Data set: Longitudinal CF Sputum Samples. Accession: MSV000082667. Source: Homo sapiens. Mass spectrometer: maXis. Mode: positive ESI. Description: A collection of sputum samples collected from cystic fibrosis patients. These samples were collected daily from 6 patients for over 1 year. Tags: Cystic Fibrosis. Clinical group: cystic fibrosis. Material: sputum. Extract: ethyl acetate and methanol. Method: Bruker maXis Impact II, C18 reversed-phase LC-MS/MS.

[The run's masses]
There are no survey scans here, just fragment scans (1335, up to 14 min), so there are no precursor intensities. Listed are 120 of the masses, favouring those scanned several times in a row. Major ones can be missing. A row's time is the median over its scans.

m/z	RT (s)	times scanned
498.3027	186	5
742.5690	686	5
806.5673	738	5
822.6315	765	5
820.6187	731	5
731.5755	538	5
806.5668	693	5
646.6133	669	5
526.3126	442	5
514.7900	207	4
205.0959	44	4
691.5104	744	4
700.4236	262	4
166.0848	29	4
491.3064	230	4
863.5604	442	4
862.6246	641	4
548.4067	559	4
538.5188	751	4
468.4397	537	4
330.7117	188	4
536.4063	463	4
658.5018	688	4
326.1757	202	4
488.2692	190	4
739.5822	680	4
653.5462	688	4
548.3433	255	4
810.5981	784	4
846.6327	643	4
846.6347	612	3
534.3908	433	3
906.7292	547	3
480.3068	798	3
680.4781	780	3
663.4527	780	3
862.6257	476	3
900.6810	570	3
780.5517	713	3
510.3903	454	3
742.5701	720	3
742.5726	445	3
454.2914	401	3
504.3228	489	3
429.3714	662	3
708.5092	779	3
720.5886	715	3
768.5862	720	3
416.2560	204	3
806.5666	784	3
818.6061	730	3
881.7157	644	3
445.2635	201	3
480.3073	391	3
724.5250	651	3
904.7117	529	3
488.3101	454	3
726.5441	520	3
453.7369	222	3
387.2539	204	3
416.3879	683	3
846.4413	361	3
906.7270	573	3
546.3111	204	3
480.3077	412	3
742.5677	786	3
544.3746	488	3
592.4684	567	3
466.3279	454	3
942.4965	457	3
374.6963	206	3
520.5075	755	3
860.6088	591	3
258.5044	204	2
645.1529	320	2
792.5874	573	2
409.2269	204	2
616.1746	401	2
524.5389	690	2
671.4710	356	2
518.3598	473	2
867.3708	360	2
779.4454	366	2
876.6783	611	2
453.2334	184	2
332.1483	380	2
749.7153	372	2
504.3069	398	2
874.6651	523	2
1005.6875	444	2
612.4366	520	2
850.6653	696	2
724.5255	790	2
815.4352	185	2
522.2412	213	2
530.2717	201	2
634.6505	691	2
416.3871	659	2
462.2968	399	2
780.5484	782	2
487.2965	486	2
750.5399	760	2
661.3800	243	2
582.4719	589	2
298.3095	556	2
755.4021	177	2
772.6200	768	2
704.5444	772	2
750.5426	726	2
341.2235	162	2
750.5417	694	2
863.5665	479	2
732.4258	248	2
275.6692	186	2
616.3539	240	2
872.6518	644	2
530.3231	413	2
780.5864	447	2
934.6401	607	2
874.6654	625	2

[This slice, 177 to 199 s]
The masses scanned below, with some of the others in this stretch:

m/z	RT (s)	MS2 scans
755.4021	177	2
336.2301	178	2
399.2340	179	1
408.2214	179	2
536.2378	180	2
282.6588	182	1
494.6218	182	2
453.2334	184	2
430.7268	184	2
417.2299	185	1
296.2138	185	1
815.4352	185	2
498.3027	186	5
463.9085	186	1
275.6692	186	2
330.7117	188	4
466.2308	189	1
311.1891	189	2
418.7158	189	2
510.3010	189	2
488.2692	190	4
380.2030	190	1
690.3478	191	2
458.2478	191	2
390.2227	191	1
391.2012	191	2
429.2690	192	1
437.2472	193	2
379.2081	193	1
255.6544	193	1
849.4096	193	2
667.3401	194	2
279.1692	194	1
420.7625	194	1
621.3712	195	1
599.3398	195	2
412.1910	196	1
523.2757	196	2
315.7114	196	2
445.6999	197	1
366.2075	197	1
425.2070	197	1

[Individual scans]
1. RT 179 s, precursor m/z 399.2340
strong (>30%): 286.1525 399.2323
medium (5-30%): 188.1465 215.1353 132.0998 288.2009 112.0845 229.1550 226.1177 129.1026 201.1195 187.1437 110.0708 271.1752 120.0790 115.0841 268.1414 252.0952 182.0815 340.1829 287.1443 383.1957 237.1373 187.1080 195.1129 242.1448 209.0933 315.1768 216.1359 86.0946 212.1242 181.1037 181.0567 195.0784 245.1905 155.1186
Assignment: Ion C17H31N6O5+, likely [M+H]+ of C17H30N6O5; structure open. A better scan would help confirm this.
Assigned peaks: 86.0946 = C5H12N+; 110.0708 = C5H8N3+; 120.0790 = C8H10N+; 132.0998 = C6H14NO2+; 181.0567 = C6H7N5O2+•; 182.0815 = C12H10N2+•; 187.1080 = C11H13N3+•; 187.1437 = C9H19N2O2+; 212.1242 = C9H16N4O2+•; 242.1448 = C6H20N5O5+ (C11H11N lost); 252.0952 = C11H14N3O4+ (C6H17N3O lost); 268.1414 = C16H18N3O+; 286.1525 = C16H20N3O2+; 287.1443 = C10H19N6O4+ (C7H12O lost); 288.2009 = C12H26N5O3+ (C5H5NO2 lost); 340.1829 = C16H26N3O5+ (CH5N3 lost); 399.2323 = C17H31N6O5+ precursor

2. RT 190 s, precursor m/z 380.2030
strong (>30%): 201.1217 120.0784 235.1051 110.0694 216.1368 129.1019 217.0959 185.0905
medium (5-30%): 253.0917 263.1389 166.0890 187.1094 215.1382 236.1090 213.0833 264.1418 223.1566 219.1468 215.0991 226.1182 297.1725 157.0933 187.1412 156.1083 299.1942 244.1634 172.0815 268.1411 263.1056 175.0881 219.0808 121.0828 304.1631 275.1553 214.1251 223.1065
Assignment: Low-mass fragments fit 129.1019 C6H13N2O+. No formula scored well. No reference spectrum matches.

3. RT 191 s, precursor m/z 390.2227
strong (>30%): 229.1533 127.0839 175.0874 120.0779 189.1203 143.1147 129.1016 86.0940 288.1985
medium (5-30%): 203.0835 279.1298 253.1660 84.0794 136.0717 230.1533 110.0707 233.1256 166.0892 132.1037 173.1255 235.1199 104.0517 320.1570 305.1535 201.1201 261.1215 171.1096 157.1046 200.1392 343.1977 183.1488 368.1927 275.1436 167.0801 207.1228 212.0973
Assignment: Low-mass fragments fit 129.1016 C6H13N2O+, 84.0794 C5H10N+. Possible markers: 84.0794 (lysine or pipecolate immonium). No formula scored well. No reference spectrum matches.

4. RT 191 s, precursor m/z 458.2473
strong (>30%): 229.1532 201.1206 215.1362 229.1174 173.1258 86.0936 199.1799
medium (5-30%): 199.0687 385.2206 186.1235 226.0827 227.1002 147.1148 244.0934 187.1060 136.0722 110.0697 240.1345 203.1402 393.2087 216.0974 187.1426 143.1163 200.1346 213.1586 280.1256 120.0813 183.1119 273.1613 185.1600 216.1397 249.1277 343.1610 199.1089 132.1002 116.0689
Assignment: Low-mass fragments fit 116.0689 C5H10NO2+, 110.0697 C5H8N3+. Possible markers: 110.0697 (histidine immonium). No formula scored well. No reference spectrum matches.

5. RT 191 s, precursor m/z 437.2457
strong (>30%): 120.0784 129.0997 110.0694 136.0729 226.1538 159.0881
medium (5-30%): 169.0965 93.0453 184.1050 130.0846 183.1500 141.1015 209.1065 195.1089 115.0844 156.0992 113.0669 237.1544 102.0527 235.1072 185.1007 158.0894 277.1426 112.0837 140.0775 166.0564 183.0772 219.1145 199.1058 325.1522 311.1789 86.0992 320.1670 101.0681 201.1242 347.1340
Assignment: Low-mass fragments fit 141.1015 C7H13N2O+, 115.0844 C5H11N2O+. No formula scored well. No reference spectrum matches.

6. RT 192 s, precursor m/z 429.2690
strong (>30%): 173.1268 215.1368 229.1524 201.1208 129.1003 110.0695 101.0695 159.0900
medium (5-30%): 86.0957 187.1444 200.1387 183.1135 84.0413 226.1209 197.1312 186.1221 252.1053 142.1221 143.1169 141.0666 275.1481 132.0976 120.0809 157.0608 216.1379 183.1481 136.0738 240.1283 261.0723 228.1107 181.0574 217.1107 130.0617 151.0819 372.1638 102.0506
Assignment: Composition C20H37N4O6+; not identified further. A better scan would help confirm this.
Assigned peaks: 86.0957 = C5H12N+; 101.0695 = C4H9N2O+; 110.0695 = C5H8N3+; 129.1003 = C6H13N2O+; 136.0738 = C8H10NO+; 142.1221 = C8H16NO+; 143.1169 = C7H15N2O+; 157.0608 = C9H7N3+•; 159.0900 = C10H11N2+; 173.1268 = C8H17N2O2+; 183.1481 = C10H19N2O+; 186.1221 = C8H16N3O2+; 197.1312 = C15H17+; 201.1208 = C9H17N2O3+; 215.1368 = C10H19N2O3+; 226.1209 = C15H16NO+; 228.1107 = C13H14N3O+; 229.1524 = C11H21N2O3+; 275.1481 = C13H23O6+ (C7H14N4 lost)

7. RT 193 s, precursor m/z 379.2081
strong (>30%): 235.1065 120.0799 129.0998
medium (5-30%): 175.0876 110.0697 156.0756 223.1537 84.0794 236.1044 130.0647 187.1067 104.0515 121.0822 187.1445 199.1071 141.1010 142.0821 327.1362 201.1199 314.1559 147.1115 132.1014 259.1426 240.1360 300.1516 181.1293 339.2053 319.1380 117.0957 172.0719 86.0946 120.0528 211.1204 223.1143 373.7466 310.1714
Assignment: Low-mass fragments fit 132.1014 C6H14NO2+, 130.0647 C9H8N+, 120.0799 C8H10N+, 110.0697 C5H8N3+, 86.0946 C5H12N+, 84.0794 C5H10N+. Possible markers: 130.0647 (indole methylene), 120.0799 (phenylalanine immonium), 110.0697 (histidine immonium). Ranked ion formulas (unconfirmed): C17H27N6O4+ 0.09. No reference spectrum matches.

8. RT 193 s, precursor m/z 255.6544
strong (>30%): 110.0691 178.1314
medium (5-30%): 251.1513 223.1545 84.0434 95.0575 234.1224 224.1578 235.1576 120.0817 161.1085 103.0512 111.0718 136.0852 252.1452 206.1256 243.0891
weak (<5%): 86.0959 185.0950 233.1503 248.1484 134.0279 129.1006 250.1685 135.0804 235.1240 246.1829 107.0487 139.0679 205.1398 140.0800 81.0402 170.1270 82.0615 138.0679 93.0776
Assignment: No formula scored well. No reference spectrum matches.

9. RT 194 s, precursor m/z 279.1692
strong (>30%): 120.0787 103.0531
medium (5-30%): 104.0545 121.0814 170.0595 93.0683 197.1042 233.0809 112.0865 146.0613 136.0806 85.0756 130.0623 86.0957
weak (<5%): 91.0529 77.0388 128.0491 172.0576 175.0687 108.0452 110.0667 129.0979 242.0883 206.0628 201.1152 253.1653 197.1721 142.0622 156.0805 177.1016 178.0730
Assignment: Ion C15H23N2O3+, likely [M+H]+ of C15H22N2O3; structure open. A better scan would help confirm this.
Assigned peaks: 77.0388 = C6H5+; 85.0756 = C4H9N2+ (C11H14O3 lost); 86.0957 = C5H12N+ (C10H11NO3 lost); 91.0529 = C7H7+ (C8H16N2O3 lost); 93.0683 = C7H9+ (C8H14N2O3 lost); 103.0531 = C8H7+ (C7H16N2O3 lost); 120.0787 = C8H10N+ (C7H13NO3 lost); 128.0491 = C9H6N+; 197.1042 = C13H13N2+
Chance of each structure for C15H22N2O3 [M+H]+: H-Phe-Leu-OH, CC(C)CC(NC(=O)C(N)Cc1ccccc1)C(=O)O (0.13); Phenylalanylisoleucine, CCC(C)C(NC(=O)C(N)Cc1ccccc1)C(=O)O (0.07); none of these (0.80)

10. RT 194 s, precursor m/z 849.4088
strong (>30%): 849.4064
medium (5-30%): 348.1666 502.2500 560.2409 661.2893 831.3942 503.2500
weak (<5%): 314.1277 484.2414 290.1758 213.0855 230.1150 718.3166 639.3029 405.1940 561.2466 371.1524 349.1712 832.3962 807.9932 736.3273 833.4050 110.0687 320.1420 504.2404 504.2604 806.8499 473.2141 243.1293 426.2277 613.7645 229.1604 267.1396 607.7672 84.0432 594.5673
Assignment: Mass differences fit H2O to 831.3942. Low-mass fragments fit 84.0432 C4H6NO+. No formula scored well. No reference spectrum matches.

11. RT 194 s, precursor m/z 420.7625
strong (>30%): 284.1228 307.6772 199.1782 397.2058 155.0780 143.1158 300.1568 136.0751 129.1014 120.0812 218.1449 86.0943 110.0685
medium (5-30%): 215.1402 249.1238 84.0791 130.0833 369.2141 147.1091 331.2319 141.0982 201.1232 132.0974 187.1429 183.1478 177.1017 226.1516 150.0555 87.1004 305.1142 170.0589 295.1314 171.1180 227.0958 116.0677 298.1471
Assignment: Low-mass fragments fit 136.0751 C8H10NO+, 84.0791 C5H10N+. Possible markers: 136.0751 (tyrosine immonium), 84.0791 (lysine or pipecolate immonium). No formula scored well. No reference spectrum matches.

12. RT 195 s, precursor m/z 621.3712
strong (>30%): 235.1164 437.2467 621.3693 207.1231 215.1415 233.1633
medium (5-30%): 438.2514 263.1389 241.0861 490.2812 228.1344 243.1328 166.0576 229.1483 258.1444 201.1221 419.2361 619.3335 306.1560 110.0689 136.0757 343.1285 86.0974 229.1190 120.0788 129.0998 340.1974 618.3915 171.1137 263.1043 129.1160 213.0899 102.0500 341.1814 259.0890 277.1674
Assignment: Ion C29H49N8O7+, likely [M+H]+ of C29H48N8O7; structure open.
Assigned peaks: 120.0788 = C8H10N+; 201.1221 = C9H17N2O3+; 207.1231 = C10H15N4O+; 213.0899 = C14H13O2+; 215.1415 = C15H19O+; 233.1633 = C14H21N2O+; 258.1444 = C12H16N7+; 277.1674 = C19H21N2+; 490.2812 = C19H38N8O7+•; 621.3693 = C29H49N8O7+ precursor

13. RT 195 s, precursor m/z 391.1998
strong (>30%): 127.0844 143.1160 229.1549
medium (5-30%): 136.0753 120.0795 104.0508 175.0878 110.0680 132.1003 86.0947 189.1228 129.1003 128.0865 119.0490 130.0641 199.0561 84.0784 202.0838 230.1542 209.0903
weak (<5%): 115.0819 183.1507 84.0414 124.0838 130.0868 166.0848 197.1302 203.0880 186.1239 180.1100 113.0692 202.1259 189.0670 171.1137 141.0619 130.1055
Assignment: Low-mass fragments fit 136.0753 C8H10NO+, 130.0641 C9H8N+, 120.0795 C8H10N+, 86.0947 C5H12N+. Possible markers: 136.0753 (tyrosine immonium), 120.0795 (phenylalanine immonium), 86.0947 (leucine or isoleucine immonium). No formula scored well. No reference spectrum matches.

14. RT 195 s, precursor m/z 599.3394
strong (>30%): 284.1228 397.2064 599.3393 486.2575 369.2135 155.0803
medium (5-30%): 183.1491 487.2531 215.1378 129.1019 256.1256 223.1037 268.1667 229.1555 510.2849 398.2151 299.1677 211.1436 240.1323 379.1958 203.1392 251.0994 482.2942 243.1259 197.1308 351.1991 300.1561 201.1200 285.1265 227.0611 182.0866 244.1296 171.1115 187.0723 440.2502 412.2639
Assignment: Ion C27H47N6O9+, likely [M+H]+ of C27H46N6O9; structure open.
Assigned peaks: 129.1019 = C6H13N2O+; 155.0803 = C7H11N2O2+; 171.1115 = C8H15N2O2+; 197.1308 = C15H17+; 211.1436 = C11H19N2O2+; 215.1378 = C10H19N2O3+; 227.0611 = C4H11N4O7+; 229.1555 = C16H21O+; 240.1323 = C11H18N3O3+; 243.1259 = C6H19N4O6+; 251.0994 = C12H15N2O4+; 268.1667 = C18H22NO+; 300.1561 = C18H22NO3+; 369.2135 = C19H31NO6+•; 379.1958 = C18H27N4O5+; 397.2064 = C18H29N4O6+; 398.2151 = C20H32NO7+; 440.2502 = C25H34N3O4+; 482.2942 = C23H40N5O6+ (C4H7NO3 lost); 486.2575 = C26H36N3O6+; 487.2531 = C25H35N4O6+; 510.2849 = C24H40N5O7+ (C3H7NO2 lost); 599.3393 = C27H47N6O9+ precursor

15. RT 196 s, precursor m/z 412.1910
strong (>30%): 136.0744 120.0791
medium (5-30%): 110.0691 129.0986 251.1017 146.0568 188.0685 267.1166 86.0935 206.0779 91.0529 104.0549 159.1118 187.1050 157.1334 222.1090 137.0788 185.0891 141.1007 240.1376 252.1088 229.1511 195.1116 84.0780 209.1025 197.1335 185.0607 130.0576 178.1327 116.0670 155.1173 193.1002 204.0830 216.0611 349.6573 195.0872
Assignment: Low-mass fragments fit 155.1173 C8H15N2O+, 120.0791 C8H10N+, 91.0529 C7H7+. Possible markers: 120.0791 (phenylalanine immonium). No formula scored well. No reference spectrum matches.

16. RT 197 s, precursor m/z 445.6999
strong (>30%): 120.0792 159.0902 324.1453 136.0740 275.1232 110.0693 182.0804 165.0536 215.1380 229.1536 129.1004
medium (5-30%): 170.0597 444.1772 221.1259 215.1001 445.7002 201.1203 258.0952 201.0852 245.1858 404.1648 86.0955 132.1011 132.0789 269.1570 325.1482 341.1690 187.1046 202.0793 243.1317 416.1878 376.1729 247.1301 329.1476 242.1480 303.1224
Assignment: Low-mass fragments fit 159.0902 C10H11N2+, 120.0792 C8H10N+, 86.0955 C5H12N+. Possible markers: 159.0902 (tryptophan immonium), 120.0792 (phenylalanine immonium), 86.0955 (leucine or isoleucine immonium). No formula scored well. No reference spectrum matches.

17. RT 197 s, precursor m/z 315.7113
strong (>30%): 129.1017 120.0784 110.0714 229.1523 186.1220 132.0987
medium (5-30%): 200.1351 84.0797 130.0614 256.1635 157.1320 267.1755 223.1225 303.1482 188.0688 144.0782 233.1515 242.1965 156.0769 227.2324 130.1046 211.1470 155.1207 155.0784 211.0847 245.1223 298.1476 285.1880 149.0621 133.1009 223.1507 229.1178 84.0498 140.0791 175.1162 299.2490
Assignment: Low-mass fragments fit 84.0797 C5H10N+. Possible markers: 84.0797 (lysine or pipecolate immonium). No formula scored well. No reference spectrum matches.

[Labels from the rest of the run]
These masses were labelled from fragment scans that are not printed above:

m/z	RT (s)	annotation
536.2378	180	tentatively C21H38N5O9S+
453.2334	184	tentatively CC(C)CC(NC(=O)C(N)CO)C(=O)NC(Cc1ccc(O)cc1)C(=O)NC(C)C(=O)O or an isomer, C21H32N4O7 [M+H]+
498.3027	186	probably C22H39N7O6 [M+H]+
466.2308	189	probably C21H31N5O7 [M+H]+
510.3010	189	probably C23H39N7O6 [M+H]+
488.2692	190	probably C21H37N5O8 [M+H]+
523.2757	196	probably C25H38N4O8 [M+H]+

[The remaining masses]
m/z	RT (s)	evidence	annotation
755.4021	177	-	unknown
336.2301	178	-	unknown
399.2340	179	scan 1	probably C17H30N6O5 [M+H]+
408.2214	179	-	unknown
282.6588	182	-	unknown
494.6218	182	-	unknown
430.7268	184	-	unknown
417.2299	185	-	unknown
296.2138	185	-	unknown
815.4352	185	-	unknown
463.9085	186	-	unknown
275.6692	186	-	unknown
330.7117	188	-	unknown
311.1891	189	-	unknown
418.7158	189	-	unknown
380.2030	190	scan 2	unknown
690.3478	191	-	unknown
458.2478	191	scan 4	unknown
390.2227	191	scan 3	unknown
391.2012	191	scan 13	unknown
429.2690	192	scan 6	probably C20H37N4O6+
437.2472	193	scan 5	unknown
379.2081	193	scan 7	unknown
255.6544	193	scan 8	unknown
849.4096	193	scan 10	unknown
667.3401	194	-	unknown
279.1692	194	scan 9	probably C15H22N2O3 [M+H]+
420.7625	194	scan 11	unknown
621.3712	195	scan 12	probably C29H48N8O7 [M+H]+
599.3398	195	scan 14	probably C27H46N6O9 [M+H]+
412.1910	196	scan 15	unknown
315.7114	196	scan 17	unknown
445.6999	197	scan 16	unknown
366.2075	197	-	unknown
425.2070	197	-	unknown